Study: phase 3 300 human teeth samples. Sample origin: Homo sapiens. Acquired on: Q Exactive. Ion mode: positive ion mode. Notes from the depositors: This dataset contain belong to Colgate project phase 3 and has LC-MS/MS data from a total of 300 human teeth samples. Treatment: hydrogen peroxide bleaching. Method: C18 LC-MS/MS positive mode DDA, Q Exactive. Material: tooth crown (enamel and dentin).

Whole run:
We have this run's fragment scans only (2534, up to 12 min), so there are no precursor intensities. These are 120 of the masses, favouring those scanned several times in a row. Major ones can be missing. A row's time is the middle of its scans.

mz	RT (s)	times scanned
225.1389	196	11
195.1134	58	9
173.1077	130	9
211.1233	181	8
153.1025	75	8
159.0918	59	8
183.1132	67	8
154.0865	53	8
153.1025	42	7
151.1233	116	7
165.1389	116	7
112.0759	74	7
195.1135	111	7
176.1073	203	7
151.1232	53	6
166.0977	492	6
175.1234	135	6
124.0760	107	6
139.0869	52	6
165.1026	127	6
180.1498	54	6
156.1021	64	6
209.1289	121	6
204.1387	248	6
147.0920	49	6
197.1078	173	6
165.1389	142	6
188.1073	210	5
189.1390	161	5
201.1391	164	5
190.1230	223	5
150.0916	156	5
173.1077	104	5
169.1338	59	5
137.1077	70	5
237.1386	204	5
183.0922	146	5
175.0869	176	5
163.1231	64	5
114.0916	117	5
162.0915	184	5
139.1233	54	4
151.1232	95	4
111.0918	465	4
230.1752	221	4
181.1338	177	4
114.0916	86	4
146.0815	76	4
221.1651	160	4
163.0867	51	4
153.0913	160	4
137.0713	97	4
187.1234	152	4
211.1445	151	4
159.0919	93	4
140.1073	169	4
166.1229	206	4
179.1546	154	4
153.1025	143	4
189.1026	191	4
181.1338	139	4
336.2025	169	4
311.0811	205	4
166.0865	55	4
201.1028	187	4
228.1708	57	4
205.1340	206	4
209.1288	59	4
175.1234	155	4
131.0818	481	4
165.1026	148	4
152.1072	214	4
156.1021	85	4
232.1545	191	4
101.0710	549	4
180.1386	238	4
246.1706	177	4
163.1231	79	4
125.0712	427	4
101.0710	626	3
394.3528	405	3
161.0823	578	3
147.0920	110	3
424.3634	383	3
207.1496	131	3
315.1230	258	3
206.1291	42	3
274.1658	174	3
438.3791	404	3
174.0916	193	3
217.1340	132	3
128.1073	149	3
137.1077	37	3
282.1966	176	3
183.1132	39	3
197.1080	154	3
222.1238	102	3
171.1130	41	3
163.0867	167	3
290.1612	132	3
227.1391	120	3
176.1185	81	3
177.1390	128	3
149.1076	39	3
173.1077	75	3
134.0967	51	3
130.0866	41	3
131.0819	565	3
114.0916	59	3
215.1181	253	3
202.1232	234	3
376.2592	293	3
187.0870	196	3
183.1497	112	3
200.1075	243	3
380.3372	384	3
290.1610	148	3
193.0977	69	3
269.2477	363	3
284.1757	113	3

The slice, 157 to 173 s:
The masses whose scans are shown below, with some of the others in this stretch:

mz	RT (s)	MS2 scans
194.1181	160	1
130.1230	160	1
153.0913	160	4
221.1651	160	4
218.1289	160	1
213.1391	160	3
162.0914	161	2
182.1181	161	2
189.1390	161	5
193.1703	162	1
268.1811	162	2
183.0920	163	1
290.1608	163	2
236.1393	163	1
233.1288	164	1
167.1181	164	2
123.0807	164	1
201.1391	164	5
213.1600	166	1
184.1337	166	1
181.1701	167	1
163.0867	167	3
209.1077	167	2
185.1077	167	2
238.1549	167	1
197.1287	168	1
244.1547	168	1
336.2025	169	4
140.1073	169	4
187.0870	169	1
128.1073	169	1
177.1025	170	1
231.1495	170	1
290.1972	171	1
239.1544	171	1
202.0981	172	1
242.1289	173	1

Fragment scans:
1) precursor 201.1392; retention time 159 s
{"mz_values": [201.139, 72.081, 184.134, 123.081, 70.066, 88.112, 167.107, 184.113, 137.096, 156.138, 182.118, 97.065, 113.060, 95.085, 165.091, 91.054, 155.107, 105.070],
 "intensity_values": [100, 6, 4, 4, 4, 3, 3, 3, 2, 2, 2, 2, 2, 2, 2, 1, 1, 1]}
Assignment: Best ion formula, uncertain: C13H17N2+. This scan alone may not settle the call.

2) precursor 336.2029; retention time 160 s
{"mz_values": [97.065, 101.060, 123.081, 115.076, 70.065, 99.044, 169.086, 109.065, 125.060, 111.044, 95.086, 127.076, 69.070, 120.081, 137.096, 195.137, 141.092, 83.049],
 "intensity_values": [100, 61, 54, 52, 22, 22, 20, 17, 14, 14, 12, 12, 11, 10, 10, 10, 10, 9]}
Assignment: Composition C15H30NO7+; not identified further. Confidence 0.98.
Peaks: 195.137 C12H19O2+ | 169.086 C9H13O3+ | 141.092 C8H13O2+ | 137.096 C9H13O+ | 127.076 C7H11O2+ | 125.060 C7H9O2+ | 123.081 C8H11O+ | 115.076 C6H11O2+ | 111.044 C6H7O2+ | 109.065 C7H9O+ | 101.060 C5H9O2+ | 99.044 C5H7O2+ | 97.065 C6H9O+ | 95.086 C7H11+ | 83.049 C5H7O+ | 69.070 C5H9+

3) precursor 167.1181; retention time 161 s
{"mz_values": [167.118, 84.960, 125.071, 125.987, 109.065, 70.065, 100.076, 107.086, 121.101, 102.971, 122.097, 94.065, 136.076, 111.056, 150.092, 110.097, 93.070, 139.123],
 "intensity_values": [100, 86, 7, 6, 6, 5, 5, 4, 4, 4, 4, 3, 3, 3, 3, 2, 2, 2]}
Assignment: Composition C9H15N2O+; not identified further.

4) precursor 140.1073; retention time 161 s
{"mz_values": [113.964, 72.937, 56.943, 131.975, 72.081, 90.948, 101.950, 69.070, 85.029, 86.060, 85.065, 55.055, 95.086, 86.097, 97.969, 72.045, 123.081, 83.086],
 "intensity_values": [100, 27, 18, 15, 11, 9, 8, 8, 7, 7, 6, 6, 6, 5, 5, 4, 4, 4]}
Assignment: Best ion formula, uncertain: C8H14NO+. Much of the strong signal is not assigned to this ion.

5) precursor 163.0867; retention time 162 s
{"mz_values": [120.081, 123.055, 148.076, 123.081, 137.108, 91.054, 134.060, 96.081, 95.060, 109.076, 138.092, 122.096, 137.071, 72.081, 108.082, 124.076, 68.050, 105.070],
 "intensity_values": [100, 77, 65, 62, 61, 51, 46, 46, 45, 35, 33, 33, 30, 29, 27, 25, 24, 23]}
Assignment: Composition C9H11N2O+; not identified further. Confidence 0.92.
Peaks: 137.071 C7H9N2O+ loss of C2H2 | 134.060 C8H8NO+ loss of CH3N | 124.076 C7H10NO+ loss of C2HN | 123.081 C8H11O+ loss of CN2 | 123.055 C6H7N2O+ loss of C3H4 | 120.081 C8H10N+ loss of HNCO | 109.076 C6H9N2+ loss of C3H2O | 108.082 C7H10N+ loss of C2HNO | 105.070 C8H9+ loss of CH2N2O | 96.081 C6H10N+ loss of C3HNO | 95.060 C5H7N2+ loss of C4H4O | 91.054 C7H7+ loss of C2H4N2O | 68.050 C4H6N+ loss of C5H5NO

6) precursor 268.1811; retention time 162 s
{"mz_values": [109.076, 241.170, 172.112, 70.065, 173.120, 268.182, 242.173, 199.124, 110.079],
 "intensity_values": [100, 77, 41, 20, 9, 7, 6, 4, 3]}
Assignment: Composition C17H22N3+; not identified further. Confidence 0.99.
Peaks: 268.182 precursor | 241.170 C16H21N2+ loss of HCN | 199.124 C13H15N2+ loss of C4H7N | 172.112 C12H14N+ loss of C5H8N2 | 109.076 C6H9N2+ | 70.065 C4H8N+

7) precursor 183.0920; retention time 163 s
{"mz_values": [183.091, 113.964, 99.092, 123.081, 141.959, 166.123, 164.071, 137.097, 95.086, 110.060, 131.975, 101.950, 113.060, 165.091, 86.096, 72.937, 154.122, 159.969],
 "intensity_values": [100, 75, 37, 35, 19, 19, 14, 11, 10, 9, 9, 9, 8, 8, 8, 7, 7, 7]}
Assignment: By mass alone: 95.086 C7H11+.

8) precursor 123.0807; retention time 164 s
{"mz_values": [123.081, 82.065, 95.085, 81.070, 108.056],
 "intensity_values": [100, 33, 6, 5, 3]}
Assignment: Composition C8H11O+; not identified further.

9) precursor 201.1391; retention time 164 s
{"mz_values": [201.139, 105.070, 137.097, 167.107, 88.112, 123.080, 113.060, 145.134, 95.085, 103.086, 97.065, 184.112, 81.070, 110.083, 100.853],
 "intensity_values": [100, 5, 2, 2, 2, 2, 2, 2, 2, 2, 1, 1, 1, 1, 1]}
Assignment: Best ion formula, uncertain: C13H17N2+.

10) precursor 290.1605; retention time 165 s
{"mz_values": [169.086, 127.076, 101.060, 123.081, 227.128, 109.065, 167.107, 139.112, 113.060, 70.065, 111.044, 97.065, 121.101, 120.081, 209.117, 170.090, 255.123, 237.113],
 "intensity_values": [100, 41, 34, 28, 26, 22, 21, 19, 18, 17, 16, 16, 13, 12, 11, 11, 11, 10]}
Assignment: Likely formula C13H20O6 ([M+NH4]+, ion C13H24NO6+). Confidence 0.89.
Peaks: 255.123 C13H19O5+ loss of H2O + NH3 | 237.113 C13H17O4+ loss of 2 H2O + NH3 | 227.128 C12H19O4+ loss of CH5NO2 | 209.117 C12H17O3+ | 169.086 C9H13O3+ | 167.107 C10H15O2+ | 139.112 C9H15O+ | 127.076 C7H11O2+ | 123.081 C8H11O+ | 121.101 C9H13+ | 113.060 C6H9O2+ | 111.044 C6H7O2+ | 109.065 C7H9O+ | 101.060 C5H9O2+ | 97.065 C6H9O+
Candidates for C13H20O6 [M+NH4]+, with the chance of each: 5% 6,8-dioxotridecanedioic acid, O=C(O)CCCCC(=O)CC(=O)CCCCC(=O)O | 3% CCC1CC(=O)OC(C)CC(=O)OC(C)CC(=O)O1 | 3% CC(C)(CC(=O)CC(=O)CC(C)(C)C(=O)O)C(=O)O (in silico) | 89% none of these

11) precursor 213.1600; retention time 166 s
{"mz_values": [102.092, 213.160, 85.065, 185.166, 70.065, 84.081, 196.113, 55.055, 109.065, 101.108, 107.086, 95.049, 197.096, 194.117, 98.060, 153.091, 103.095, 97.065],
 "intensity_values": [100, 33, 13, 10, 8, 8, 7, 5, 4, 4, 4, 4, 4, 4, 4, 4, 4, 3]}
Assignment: Likely formula C11H20N2O2 ([M+H]+, ion C11H21N2O2+). Confidence 0.71.
Peaks: 213.160 precursor | 185.166 C10H21N2O+ loss of CO | 109.065 C7H9O+ | 102.092 C5H12NO+ | 101.108 C5H13N2+ | 85.065 C5H9O+ | 84.081 C5H10N+ | 70.065 C4H8N+ | 55.055 C4H7+

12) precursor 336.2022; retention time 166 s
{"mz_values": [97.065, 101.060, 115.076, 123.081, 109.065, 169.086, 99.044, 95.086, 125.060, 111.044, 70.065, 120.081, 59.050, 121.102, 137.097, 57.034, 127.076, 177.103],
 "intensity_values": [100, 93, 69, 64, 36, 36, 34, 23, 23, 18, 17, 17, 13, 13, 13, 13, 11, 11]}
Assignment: Likely formula C15H26O7 ([M+NH4]+, ion C15H30NO7+). Confidence 0.88.
Peaks: 169.086 C9H13O3+ | 137.097 C9H13O+ | 127.076 C7H11O2+ | 125.060 C7H9O2+ | 123.081 C8H11O+ | 121.102 C9H13+ | 115.076 C6H11O2+ | 111.044 C6H7O2+ | 109.065 C7H9O+ | 101.060 C5H9O2+ | 99.044 C5H7O2+ | 97.065 C6H9O+ | 95.086 C7H11+ | 59.050 C3H7O+ | 57.034 C3H5O+

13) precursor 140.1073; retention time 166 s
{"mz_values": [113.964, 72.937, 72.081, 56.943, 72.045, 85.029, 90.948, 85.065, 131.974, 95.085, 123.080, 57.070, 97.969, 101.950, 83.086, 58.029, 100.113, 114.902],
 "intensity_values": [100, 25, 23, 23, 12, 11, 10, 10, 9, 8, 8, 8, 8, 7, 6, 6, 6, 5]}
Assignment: Best ion formula, uncertain: C8H14NO+. Much of the strong signal is not assigned to this ion.

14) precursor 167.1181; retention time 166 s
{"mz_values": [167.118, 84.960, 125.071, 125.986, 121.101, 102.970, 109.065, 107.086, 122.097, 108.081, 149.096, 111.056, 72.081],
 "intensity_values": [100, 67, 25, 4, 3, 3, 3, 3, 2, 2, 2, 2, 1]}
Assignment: Composition C9H15N2O+; not identified further.

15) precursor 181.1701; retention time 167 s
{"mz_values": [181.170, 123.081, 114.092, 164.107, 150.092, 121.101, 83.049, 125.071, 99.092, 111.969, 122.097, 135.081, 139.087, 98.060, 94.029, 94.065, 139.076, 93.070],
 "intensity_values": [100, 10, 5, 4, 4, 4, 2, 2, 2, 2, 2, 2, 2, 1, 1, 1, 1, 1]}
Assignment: Neutral losses: C3H9N to 122.097. By mass alone: 122.097 C8H12N+, 121.101 C9H13+, 99.092 C5H11N2+, 94.065 C6H8N+, 93.070 C7H9+.

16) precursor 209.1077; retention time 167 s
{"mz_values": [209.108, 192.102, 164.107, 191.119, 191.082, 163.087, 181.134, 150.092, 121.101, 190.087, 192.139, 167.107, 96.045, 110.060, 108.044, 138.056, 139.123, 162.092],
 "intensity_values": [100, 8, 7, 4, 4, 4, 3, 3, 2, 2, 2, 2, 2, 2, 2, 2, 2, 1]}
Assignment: By mass alone: 121.101 C9H13+.

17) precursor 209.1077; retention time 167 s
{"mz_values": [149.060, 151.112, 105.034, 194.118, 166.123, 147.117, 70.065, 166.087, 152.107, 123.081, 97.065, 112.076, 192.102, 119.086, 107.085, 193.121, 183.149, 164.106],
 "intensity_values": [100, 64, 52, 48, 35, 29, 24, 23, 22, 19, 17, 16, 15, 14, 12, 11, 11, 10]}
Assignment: By mass alone: 147.117 C11H15+, 119.086 C9H11+, 107.085 C8H11+, 70.065 C4H8N+. Possible markers: 70.065 (proline immonium).

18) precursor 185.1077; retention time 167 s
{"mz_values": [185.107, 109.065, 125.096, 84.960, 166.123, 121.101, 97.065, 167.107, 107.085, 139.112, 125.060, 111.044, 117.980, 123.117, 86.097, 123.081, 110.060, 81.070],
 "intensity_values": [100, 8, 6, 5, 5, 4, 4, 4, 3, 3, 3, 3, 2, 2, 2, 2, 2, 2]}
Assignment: Best ion formula, uncertain: C12H13N2+. The call may need more than this one scan.

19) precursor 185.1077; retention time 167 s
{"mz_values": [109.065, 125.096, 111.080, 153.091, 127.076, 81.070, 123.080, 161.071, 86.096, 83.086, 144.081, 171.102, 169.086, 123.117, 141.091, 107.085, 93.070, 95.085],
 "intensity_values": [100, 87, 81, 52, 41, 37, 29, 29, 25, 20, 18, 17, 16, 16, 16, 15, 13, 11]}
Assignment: By mass alone: 144.081 C10H10N+, 123.117 C9H15+, 107.085 C8H11+, 95.085 C7H11+, 93.070 C7H9+, 83.086 C6H11+, 81.070 C6H9+.

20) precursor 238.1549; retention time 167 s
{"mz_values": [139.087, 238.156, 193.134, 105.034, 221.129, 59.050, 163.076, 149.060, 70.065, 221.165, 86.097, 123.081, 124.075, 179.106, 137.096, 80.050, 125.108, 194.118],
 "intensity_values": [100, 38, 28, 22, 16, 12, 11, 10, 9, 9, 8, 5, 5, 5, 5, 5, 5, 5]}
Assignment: Best ion formula, uncertain: C12H20N3O2+. This scan alone may not settle the call. Confidence 0.84.
Peaks: 238.156 precursor | 221.129 C12H17N2O2+ loss of NH3 | 194.118 C11H16NO2+ loss of CH4N2 | 193.134 C11H17N2O+ loss of CH3NO | 163.076 C10H11O2+ loss of C2H9N3 | 149.060 C9H9O2+ loss of C3H11N3 | 139.087 C7H11N2O+ loss of C5H9NO | 137.096 C9H13O+ | 125.108 C7H13N2+ | 124.075 C7H10NO+ | 123.081 C8H11O+ | 105.034 C7H5O+ | 86.097 C5H12N+ | 80.050 C5H6N+ | 70.065 C4H8N+ | 59.050 C3H7O+

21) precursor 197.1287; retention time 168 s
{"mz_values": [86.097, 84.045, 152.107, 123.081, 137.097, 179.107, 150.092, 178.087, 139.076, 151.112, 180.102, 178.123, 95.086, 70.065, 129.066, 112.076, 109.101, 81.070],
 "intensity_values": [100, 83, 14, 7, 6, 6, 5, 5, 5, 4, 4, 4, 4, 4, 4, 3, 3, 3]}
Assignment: Composition C10H17N2O2+; not identified further. This scan alone may not settle the call. Confidence 0.98.
Peaks: 180.102 C10H14NO2+ loss of NH3 | 152.107 C9H14NO+ loss of CH3NO | 150.092 C9H12NO+ loss of CH5NO | 139.076 C8H11O2+ loss of C2H6N2 | 137.097 C9H13O+ loss of CH4N2O | 123.081 C8H11O+ loss of C2H6N2O | 86.097 C5H12N+ | 84.045 C4H6NO+

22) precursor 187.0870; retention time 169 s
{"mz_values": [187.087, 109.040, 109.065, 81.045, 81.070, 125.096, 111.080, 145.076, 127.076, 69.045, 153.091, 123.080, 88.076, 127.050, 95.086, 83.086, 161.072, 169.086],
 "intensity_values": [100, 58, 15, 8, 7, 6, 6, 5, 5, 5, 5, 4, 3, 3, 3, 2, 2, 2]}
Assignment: Likely formula C11H10N2O ([M+H]+, ion C11H11N2O+). Confidence 0.77.
Peaks: 187.087 precursor | 145.076 C9H9N2+ loss of C2H2O | 109.065 C7H9O+ loss of C4H2N2 | 109.040 C5H5N2O+ loss of C6H6 | 81.045 C4H5N2+ | 69.045 C3H5N2+

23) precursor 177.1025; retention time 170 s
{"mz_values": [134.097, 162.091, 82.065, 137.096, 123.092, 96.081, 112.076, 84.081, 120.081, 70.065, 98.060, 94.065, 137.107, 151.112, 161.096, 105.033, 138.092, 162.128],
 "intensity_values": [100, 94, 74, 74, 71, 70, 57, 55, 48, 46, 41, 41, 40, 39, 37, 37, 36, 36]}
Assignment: Best ion formula, uncertain: C10H13N2O+. Confidence 0.67.
Peaks: 138.092 C8H12NO+ loss of C2HN | 137.096 C9H13O+ loss of CN2 | 134.097 C9H12N+ loss of HNCO | 123.092 C7H11N2+ loss of C3H2O | 120.081 C8H10N+ loss of C2H3NO | 112.076 C6H10NO+ loss of C4H3N | 105.033 C7H5O+ loss of C3H8N2 | 98.060 C5H8NO+ loss of C5H5N | 96.081 C6H10N+ loss of C4H3NO | 94.065 C6H8N+ loss of C4H5NO | 84.081 C5H10N+ loss of C5H3NO | 82.065 C5H8N+ loss of C5H5NO | 70.065 C4H8N+
Candidates for C10H14N2O2 [M+H-H2O]+, with the chance of each: 14% O=C1C2CCCN2C(=O)C2CCCN12 | 86% none of these

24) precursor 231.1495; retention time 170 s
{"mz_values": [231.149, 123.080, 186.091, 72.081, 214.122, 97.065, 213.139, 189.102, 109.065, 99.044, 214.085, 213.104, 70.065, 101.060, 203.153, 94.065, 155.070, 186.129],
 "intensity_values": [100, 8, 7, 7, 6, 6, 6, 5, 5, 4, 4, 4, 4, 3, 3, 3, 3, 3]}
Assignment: Best ion formula, uncertain: C14H19N2O+. Confidence 0.90.
Peaks: 231.149 precursor | 214.122 C14H16NO+ loss of NH3 | 213.139 C14H17N2+ loss of H2O | 189.102 C11H13N2O+ loss of C3H6 | 186.129 C13H16N+ loss of CH3NO | 123.080 C8H11O+ | 109.065 C7H9O+ | 97.065 C6H9O+ | 94.065 C6H8N+ | 72.081 C4H10N+ | 70.065 C4H8N+

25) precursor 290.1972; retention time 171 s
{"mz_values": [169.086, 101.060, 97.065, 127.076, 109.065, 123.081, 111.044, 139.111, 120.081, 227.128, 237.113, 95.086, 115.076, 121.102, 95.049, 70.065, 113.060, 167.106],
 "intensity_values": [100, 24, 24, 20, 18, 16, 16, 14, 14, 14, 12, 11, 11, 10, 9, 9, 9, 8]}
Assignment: Likely formula C14H24O5 ([M+NH4]+, ion C14H28NO5+). Confidence 0.89.
Peaks: 227.128 C12H19O4+ | 139.111 C9H15O+ | 127.076 C7H11O2+ | 123.081 C8H11O+ | 121.102 C9H13+ | 115.076 C6H11O2+ | 113.060 C6H9O2+ | 111.044 C6H7O2+ | 109.065 C7H9O+ | 101.060 C5H9O2+ | 97.065 C6H9O+ | 95.086 C7H11+ | 95.049 C6H7O+

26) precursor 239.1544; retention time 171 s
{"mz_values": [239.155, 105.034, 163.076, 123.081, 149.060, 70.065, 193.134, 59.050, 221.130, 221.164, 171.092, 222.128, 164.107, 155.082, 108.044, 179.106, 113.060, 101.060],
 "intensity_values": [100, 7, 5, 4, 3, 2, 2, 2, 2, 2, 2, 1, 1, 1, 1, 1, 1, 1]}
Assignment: Composition C16H19N2+; not identified further. Another ion of the same compound would help confirm this.

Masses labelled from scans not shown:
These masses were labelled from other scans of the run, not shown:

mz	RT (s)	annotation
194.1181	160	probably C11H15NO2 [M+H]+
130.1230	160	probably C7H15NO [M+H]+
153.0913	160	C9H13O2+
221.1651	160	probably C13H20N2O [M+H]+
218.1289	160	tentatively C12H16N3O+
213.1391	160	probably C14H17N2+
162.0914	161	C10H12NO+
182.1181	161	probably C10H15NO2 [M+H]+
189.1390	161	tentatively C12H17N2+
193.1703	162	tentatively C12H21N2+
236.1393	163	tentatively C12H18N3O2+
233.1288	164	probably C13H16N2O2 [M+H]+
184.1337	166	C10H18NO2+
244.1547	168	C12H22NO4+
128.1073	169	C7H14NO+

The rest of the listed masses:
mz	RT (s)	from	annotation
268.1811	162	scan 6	C17H22N3+
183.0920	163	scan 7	no label
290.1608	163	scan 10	probably C13H20O6 [M+NH4]+
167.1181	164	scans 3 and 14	probably C9H15N2O+
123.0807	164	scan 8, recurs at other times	probably C8H11O+ (perhaps background, or a peak's tail)
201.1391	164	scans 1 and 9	tentatively C13H17N2+
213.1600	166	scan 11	probably C11H20N2O2 [M+H]+
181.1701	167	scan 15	no label
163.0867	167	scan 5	C9H11N2O+
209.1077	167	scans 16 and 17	no label
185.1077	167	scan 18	tentatively C12H13N2+
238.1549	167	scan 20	tentatively C12H20N3O2+
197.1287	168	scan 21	probably C10H17N2O2+
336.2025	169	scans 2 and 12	probably C15H26O7 [M+NH4]+
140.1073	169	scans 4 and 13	tentatively C8H14NO+ (the spectrum may be mixed)
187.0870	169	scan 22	probably C11H10N2O [M+H]+
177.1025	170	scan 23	tentatively C10H13N2O+
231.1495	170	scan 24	tentatively C14H19N2O+
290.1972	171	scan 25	probably C14H24O5 [M+NH4]+
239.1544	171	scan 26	probably C16H19N2+
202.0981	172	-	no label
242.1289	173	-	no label